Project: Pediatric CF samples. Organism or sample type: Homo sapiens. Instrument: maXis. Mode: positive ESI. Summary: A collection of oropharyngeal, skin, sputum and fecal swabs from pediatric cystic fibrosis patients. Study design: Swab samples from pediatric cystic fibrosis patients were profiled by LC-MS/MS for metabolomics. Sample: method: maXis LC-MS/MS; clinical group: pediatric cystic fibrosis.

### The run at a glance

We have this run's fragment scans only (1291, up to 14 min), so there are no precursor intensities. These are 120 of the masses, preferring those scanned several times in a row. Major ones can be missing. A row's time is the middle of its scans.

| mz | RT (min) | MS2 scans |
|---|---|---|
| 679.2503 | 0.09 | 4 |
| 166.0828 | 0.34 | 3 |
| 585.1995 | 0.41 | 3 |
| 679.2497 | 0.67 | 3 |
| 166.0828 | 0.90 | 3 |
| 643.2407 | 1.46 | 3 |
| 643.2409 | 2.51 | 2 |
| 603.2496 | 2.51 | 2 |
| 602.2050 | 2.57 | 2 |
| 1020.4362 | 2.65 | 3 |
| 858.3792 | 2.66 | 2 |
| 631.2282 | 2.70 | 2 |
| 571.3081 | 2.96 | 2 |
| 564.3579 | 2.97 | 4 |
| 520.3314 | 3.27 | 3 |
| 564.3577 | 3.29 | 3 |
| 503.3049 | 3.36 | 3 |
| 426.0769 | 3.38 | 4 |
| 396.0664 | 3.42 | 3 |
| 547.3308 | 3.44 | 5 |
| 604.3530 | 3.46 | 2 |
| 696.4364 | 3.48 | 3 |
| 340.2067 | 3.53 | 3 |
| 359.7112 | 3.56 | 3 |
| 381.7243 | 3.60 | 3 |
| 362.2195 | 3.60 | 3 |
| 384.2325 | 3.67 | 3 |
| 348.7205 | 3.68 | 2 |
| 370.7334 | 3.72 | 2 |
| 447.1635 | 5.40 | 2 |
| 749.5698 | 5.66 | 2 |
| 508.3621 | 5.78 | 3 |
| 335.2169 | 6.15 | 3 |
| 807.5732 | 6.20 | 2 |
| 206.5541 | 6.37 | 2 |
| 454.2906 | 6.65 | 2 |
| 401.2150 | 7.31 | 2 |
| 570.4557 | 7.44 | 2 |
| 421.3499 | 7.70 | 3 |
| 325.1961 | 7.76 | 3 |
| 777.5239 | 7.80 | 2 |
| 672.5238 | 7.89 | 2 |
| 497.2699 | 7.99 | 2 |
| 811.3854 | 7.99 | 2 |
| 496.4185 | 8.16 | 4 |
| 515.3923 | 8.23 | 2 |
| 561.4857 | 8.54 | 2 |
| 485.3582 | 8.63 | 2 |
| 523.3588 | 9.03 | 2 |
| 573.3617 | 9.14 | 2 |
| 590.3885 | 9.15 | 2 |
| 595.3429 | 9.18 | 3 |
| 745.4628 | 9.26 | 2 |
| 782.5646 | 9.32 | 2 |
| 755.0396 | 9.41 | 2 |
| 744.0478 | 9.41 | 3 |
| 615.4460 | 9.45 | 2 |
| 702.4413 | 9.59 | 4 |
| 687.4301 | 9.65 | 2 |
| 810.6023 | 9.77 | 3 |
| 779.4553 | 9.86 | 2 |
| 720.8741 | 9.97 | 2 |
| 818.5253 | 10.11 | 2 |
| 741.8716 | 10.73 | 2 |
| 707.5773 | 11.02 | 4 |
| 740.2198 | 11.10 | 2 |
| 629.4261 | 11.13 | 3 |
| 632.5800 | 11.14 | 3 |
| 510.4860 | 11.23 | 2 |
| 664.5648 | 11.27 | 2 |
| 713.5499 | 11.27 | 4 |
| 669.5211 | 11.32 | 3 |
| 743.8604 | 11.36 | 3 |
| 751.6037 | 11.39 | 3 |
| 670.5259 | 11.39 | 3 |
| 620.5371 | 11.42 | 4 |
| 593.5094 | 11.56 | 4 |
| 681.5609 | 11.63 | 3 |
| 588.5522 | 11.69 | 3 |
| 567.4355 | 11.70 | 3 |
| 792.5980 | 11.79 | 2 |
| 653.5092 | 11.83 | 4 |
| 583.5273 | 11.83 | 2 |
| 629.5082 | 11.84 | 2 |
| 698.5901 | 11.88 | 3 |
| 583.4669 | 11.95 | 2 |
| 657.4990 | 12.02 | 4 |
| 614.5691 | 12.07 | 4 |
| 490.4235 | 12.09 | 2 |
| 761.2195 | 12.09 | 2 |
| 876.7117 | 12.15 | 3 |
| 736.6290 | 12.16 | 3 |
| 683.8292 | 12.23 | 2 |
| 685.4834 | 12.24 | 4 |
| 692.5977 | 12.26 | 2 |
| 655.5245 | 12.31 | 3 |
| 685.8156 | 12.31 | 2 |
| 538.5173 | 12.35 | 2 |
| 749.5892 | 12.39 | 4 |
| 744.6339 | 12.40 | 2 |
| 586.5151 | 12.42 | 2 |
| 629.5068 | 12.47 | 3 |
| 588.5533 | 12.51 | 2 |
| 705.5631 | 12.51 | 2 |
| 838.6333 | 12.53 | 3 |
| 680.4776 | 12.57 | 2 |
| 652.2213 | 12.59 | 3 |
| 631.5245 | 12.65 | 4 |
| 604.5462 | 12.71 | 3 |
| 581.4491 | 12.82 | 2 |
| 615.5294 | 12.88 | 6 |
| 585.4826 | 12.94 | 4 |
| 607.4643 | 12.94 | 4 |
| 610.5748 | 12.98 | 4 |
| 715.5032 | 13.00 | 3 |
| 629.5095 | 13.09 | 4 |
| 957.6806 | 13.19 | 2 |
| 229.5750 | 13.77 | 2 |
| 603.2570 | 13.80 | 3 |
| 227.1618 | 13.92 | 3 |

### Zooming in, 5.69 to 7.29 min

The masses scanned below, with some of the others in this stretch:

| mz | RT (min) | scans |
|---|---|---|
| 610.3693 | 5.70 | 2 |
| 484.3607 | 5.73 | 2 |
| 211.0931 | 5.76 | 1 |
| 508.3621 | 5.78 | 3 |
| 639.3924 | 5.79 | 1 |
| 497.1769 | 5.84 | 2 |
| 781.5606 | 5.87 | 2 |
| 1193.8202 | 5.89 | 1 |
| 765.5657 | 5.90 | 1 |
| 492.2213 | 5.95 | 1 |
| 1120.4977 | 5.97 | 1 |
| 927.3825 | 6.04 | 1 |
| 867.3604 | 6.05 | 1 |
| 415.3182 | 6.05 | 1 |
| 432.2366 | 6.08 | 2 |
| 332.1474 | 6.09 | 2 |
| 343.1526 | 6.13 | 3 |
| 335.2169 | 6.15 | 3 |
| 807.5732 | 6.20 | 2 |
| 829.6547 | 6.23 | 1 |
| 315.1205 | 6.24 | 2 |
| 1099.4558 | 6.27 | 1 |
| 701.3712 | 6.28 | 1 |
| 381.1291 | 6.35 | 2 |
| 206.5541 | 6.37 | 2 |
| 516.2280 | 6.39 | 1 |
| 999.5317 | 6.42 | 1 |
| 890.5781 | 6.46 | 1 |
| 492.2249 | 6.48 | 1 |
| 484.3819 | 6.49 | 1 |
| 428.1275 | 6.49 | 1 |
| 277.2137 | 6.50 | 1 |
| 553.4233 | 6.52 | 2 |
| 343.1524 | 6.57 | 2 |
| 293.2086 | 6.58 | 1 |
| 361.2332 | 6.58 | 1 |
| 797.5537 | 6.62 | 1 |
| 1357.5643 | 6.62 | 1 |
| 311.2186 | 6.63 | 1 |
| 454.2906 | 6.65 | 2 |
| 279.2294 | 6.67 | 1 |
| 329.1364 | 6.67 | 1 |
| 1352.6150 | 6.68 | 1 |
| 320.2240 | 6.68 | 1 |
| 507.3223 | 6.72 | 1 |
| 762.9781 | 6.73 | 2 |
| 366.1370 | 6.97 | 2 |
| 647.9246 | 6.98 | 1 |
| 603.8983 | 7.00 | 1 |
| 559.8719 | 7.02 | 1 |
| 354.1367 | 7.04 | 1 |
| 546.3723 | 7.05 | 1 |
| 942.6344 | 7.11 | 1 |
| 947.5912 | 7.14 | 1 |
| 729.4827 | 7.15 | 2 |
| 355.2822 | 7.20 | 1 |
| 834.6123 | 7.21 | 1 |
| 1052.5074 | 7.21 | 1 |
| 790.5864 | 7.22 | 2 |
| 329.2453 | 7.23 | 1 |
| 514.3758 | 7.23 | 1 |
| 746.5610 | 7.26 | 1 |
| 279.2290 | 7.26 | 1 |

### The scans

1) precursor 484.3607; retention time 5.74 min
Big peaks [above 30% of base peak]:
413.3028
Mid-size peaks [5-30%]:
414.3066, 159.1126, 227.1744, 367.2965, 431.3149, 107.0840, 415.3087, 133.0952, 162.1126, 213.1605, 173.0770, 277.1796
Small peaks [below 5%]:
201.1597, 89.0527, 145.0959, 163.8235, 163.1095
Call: Fragment formulas: 431.3149 C27H43O4+, 413.3028 C27H41O3+. [M+NH4]+ of C27H46O6; a weak lead is CC(CCC(O)C(C)C(=O)O)C1CCC2C3C(O)CC4CC(O)CCC4(C)C3CC(O)C12C or something close to it. Class: Steroids and steroid derivatives.
Possible structures for C27H46O6 [M+NH4]+ (probability): 0.20 CC(CCC(O)C(C)C(=O)O)C1CCC2C3C(O)CC4CC(O)CCC4(C)C3CC(O)C12C; 0.19 CC(CCCC(CO)C(=O)O)C1CCC2C3C(O)CC4CC(O)CCC4(C)C3CC(O)C12C; 0.08 CC(CC(O)CC(C)C1CCC2C3C(O)CC4CC(O)CCC4(C)C3CC(O)C12C)C(=O)O; 0.04 CC(CCC(O)C(C)C1CCC2C3C(O)CC4CC(O)CCC4(C)C3CC(O)C12C)C(=O)O; 0.49 other

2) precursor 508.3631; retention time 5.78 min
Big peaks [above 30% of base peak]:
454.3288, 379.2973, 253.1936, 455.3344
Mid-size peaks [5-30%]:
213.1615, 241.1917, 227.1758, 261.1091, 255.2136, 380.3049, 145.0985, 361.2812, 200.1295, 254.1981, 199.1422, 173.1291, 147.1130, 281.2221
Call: Tentative composition C29H50NO6+. This scan alone may not settle the call.

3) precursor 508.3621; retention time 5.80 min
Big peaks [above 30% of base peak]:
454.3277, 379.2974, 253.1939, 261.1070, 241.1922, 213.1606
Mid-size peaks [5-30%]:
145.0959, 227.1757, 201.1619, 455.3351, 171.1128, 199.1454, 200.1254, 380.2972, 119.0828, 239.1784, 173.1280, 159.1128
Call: Tentative composition C29H50NO6+. This scan alone may not settle the call. Some main peaks are unassigned, so the spectrum may be mixed.

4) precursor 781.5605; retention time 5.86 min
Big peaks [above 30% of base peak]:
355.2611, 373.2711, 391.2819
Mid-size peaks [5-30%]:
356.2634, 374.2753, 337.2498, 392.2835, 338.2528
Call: Composition C48H77O8+; not identified further. Class: Steroids and steroid derivatives.

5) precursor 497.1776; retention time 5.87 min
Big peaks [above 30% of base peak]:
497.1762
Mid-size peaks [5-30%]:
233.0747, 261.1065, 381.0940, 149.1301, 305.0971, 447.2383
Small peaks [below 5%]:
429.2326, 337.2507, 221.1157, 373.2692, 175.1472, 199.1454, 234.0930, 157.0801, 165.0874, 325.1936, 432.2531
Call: Tentative composition C25H30NaO9+. This scan alone may not settle the call.

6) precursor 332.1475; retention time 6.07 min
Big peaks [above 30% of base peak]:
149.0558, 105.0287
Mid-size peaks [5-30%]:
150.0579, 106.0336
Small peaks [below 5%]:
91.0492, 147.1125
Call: Composition C18H22NO5+; not identified further. This scan alone may not settle the call. Some main peaks are unassigned, so the spectrum may be mixed.

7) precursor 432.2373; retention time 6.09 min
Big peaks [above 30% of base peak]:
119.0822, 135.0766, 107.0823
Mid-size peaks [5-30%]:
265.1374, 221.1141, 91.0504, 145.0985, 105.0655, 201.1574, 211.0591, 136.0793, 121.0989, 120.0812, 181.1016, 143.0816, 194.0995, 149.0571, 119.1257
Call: Composition C24H34NO6+; not identified further. This scan alone may not settle the call. Some main peaks are unassigned, so the spectrum may be mixed.

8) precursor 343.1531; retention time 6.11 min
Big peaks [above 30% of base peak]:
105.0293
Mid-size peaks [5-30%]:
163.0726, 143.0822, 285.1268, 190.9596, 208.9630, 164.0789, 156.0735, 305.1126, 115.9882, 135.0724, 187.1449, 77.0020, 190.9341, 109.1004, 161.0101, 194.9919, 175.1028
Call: Tentative composition C20H23O5+. Some main peaks are unassigned, so the spectrum may be mixed.

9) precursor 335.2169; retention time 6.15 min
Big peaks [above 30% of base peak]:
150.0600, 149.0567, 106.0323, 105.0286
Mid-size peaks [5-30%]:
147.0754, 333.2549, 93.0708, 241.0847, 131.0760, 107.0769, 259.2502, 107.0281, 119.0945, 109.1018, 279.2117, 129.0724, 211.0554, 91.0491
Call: Tentative composition C18H32NaO4+. This scan alone may not settle the call. Some main peaks are unassigned, so the spectrum may be mixed.

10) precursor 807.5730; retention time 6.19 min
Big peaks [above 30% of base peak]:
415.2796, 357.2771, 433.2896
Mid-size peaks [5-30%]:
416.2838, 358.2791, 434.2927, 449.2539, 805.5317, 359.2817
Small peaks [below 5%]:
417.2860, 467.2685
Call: Fragments: 449.2539 C25H37O7+, 415.2796 C24H40NaO4+. Composition C48H80NaO8+; not identified further. Class: Steroids and steroid derivatives.

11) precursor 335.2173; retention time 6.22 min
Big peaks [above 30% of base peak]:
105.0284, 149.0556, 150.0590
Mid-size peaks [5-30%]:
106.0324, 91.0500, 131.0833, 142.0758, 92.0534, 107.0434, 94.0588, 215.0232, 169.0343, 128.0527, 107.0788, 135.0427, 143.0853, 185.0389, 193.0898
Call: Tentative composition C18H32NaO4+. This ion alone may not settle the call. Some main peaks are unassigned, so the spectrum may be mixed.

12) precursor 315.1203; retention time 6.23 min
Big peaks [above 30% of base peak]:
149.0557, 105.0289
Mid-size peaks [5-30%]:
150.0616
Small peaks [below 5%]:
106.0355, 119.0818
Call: Composition C18H19O5+; not identified further. This scan alone may not settle the call. Some main peaks are unassigned, so the spectrum may be mixed.

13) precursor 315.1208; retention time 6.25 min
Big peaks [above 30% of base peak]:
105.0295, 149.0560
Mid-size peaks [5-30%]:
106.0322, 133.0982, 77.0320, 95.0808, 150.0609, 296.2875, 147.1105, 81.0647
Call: Composition C18H19O5+; not identified further. Some main peaks are unassigned, so the spectrum may be mixed.

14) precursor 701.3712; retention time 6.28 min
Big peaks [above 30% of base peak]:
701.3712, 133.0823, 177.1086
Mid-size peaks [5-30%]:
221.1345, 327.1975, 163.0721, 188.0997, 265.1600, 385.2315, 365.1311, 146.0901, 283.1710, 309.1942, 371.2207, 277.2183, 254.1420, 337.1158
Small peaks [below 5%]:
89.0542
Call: Not annotated.

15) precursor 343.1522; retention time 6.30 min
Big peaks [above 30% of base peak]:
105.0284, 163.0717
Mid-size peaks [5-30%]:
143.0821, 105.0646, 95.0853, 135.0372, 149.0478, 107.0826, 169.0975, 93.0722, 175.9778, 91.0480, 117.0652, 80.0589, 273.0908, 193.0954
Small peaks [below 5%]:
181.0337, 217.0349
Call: Fragments: 273.0908 C19H13O2+, 95.0853 C7H11+. Composition C20H23O5+; not identified further. Some main peaks are unassigned, so the spectrum may be mixed.

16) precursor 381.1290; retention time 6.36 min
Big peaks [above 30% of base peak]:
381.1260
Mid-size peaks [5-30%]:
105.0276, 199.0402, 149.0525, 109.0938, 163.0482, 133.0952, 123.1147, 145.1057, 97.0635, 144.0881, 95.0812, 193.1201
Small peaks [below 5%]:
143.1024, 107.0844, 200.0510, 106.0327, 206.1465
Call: Fragments with one fitting formula: 107.0844 C8H11+.

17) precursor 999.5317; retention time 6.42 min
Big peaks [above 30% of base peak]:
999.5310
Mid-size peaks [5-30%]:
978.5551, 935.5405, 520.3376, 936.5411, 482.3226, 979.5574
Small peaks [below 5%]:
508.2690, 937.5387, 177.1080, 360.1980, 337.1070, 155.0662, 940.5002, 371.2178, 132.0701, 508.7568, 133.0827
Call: Fragment formulas: 940.5002 C51H70N7O8S+, 937.5387 C51H74N6NaO9+. Ion C51H76N8NaO9S+, likely [M+Na]+ of C51H76N8O9S; structure open.
Possible structures for C51H76N8O9S [M+Na]+ (probability): 0.22 CCC(C)C1N=C(O)C(Cc2ccccc2)N=C(O)C(CC(C)C)N=C(O)C2CCCN2C(=O)C(Cc2ccccc2)N=C(O)C(C(C)C)N=C(O)C(CC(C)C)N=C(O)C(CC[S+](C)[O-])N=C1O; 0.03 Cyclolinopeptide E, CCC(C)C1NC(=O)C(Cc2ccccc2)NC(=O)C(C(C)CC)NC(=O)C2CCCN2C(=O)C(Cc2ccccc2)NC(=O)C(C(C)C)NC(=O)C(C(C)CC)NC(=O)C(CC[S+](C)[O-])NC1=O; 0.75 other

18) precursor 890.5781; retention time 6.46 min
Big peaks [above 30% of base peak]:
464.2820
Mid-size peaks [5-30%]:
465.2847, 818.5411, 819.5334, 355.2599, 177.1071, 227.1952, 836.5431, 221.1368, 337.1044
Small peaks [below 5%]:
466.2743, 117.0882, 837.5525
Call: Ion C50H84NO10S+, likely [M+H]+ of C50H83NO10S; structure open. Class: Steroids and steroid derivatives.
Possible structures for C50H83NO10S [M+H]+ (probability): 0.21 CC(CCC(=O)NCCS(=O)(=O)O)C1CCC2C3C(O)CC4CC(OC(=O)CCC(C)C5CCC6C7C(O)CC8CC(O)CCC8(C)C7CC(O)C56C)CCC4(C)C3CCC12C; 0.04 CC(CCC(=O)NCCS(=O)(=O)O)C1CCC2C3CCC4CC(OC(=O)CCC(C)C5CCC6C7C(O)CC8CC(O)CCC8(C)C7CC(O)C56C)CCC4(C)C3CC(O)C12C (in silico); 0.75 other

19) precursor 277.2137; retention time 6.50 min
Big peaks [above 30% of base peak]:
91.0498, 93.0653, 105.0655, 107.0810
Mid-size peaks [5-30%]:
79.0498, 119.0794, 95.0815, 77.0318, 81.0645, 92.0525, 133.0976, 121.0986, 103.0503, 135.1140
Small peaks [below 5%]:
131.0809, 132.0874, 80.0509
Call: Fragments with one fitting formula: 107.0810 C3H11N2O2+, 105.0655 C3H9N2O2+.

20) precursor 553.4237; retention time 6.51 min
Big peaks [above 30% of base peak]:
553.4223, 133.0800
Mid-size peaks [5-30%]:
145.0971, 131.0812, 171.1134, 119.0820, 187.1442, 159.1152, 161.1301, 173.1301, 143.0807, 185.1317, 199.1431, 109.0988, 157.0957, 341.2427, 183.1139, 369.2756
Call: Tentative composition C36H57O4+. This scan alone may not settle the call. Some main peaks are unassigned, so the spectrum may be mixed.

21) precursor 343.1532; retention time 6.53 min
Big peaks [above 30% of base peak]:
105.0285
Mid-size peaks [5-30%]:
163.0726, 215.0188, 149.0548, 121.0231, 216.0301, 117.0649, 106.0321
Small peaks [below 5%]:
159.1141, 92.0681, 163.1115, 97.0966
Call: Composition C20H23O5+; not identified further. Some main peaks are unassigned, so the spectrum may be mixed.

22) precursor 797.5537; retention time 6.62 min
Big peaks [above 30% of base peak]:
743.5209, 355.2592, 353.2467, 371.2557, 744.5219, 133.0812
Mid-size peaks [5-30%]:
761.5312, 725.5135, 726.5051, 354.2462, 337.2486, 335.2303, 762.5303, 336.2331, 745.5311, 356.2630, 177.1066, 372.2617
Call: Losses from the precursor: 2 H2O to 761.5312, 3 H2O to 743.5209.

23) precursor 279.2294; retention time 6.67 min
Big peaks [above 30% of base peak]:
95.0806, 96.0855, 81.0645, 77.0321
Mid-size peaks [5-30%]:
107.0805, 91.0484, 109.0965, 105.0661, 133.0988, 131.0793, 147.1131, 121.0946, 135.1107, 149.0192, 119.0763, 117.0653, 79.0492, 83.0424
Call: Unassigned.

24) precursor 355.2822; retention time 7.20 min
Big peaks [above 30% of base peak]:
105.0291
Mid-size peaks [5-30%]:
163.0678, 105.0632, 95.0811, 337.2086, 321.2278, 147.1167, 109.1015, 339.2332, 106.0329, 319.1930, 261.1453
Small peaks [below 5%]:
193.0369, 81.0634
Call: Fragments with one fitting formula: 147.1167 C11H15+, 109.1015 C8H13+.

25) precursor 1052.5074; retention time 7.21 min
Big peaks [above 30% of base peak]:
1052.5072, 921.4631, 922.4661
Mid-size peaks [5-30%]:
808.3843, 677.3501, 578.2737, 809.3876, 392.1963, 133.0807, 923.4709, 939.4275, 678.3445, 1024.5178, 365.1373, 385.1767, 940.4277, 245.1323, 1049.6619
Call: Tentative composition C55H74N9O8S2+. Class: Carboxylic acids and derivatives.
Possible structures for C55H73N9O8S2 [M+H]+ (probability): 0.20 CSCCC1N=C(O)C(CC(C)C)N=C(O)C(CCSC)N=C(O)C(C(C)C)N=C(O)C(Cc2c[nH]c3ccccc23)N=C(O)C(Cc2ccccc2)N=C(O)C(Cc2ccccc2)N=C(O)C2CCCN2C1=O; 0.80 other

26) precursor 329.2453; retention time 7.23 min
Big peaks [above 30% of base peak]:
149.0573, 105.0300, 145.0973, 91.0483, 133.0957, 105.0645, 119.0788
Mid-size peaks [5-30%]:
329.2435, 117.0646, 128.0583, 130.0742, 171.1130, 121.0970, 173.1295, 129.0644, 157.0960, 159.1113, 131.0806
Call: Tentative composition C20H34NaO2+. The call may need more than this one scan.

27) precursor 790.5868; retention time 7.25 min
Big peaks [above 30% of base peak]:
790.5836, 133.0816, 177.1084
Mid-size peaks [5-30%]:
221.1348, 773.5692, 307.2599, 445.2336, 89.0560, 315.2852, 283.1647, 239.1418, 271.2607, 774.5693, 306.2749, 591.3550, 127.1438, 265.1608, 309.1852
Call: Tentative composition C39H84NO14+. This scan alone may not settle the call. Some main peaks are unassigned, so the spectrum may be mixed.

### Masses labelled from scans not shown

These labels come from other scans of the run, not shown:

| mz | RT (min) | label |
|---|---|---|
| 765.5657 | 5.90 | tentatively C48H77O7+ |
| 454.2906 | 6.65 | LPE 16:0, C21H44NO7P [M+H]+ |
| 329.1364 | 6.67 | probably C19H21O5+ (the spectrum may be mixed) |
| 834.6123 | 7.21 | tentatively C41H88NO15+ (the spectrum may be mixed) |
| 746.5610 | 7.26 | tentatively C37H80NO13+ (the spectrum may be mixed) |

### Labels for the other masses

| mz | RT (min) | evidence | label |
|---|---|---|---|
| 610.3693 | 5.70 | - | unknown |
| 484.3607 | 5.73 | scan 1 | tentatively CC(CCC(O)C(C)C(=O)O)C1CCC2C3C(O)CC4CC(O)CCC4(C)C3CC(O)C12C or an isomer, C27H46O6 [M+NH4]+ |
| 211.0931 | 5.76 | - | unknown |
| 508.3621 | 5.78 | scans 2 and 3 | tentatively C29H50NO6+ |
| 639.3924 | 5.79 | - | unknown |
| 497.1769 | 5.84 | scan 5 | tentatively C25H30NaO9+ |
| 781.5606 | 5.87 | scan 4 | C48H77O8+ |
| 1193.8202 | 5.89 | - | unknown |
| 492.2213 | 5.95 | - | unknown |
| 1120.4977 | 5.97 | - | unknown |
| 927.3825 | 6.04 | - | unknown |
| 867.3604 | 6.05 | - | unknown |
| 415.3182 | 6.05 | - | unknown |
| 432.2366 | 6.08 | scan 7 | probably C24H34NO6+ (the spectrum may be mixed) |
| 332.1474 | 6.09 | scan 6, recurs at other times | probably C18H22NO5+ (the spectrum may be mixed) (perhaps background, or a peak's tail) |
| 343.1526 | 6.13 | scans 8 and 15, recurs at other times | tentatively C20H23O5+ (the spectrum may be mixed) (perhaps background, or a peak's tail) |
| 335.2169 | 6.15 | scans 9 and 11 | tentatively C18H32NaO4+ (the spectrum may be mixed) |
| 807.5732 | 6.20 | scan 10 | C48H80NaO8+ |
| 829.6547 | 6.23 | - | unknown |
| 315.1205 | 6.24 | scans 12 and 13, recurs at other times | probably C18H19O5+ (the spectrum may be mixed) (perhaps background, or a peak's tail) |
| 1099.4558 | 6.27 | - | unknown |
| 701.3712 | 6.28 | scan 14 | unknown |
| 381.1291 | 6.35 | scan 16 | unknown |
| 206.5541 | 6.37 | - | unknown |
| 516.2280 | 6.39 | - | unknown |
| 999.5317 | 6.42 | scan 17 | probably C51H76N8O9S [M+Na]+ |
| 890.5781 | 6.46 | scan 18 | probably C50H83NO10S [M+H]+ |
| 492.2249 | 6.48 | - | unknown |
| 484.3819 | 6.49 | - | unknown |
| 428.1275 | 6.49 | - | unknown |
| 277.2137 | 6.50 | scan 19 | unknown |
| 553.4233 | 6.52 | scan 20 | tentatively C36H57O4+ (the spectrum may be mixed) |
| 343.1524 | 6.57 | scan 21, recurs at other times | probably C20H23O5+ (the spectrum may be mixed) (perhaps background, or a peak's tail) |
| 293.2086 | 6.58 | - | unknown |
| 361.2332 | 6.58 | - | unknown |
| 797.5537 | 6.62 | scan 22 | unknown |
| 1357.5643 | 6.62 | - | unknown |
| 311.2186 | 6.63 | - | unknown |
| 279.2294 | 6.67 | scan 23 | unknown |
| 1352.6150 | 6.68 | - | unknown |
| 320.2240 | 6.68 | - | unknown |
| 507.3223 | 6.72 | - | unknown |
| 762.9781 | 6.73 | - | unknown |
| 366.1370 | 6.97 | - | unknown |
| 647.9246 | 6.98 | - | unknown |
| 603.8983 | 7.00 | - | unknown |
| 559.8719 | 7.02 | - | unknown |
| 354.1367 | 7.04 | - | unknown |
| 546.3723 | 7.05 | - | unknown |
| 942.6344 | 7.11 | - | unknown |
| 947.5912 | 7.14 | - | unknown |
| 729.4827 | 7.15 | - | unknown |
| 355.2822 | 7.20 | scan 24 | unknown |
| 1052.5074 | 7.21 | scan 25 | tentatively C55H74N9O8S2+ |
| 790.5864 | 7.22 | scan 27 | tentatively C39H84NO14+ (the spectrum may be mixed) |
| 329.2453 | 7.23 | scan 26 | tentatively C20H34NaO2+ |
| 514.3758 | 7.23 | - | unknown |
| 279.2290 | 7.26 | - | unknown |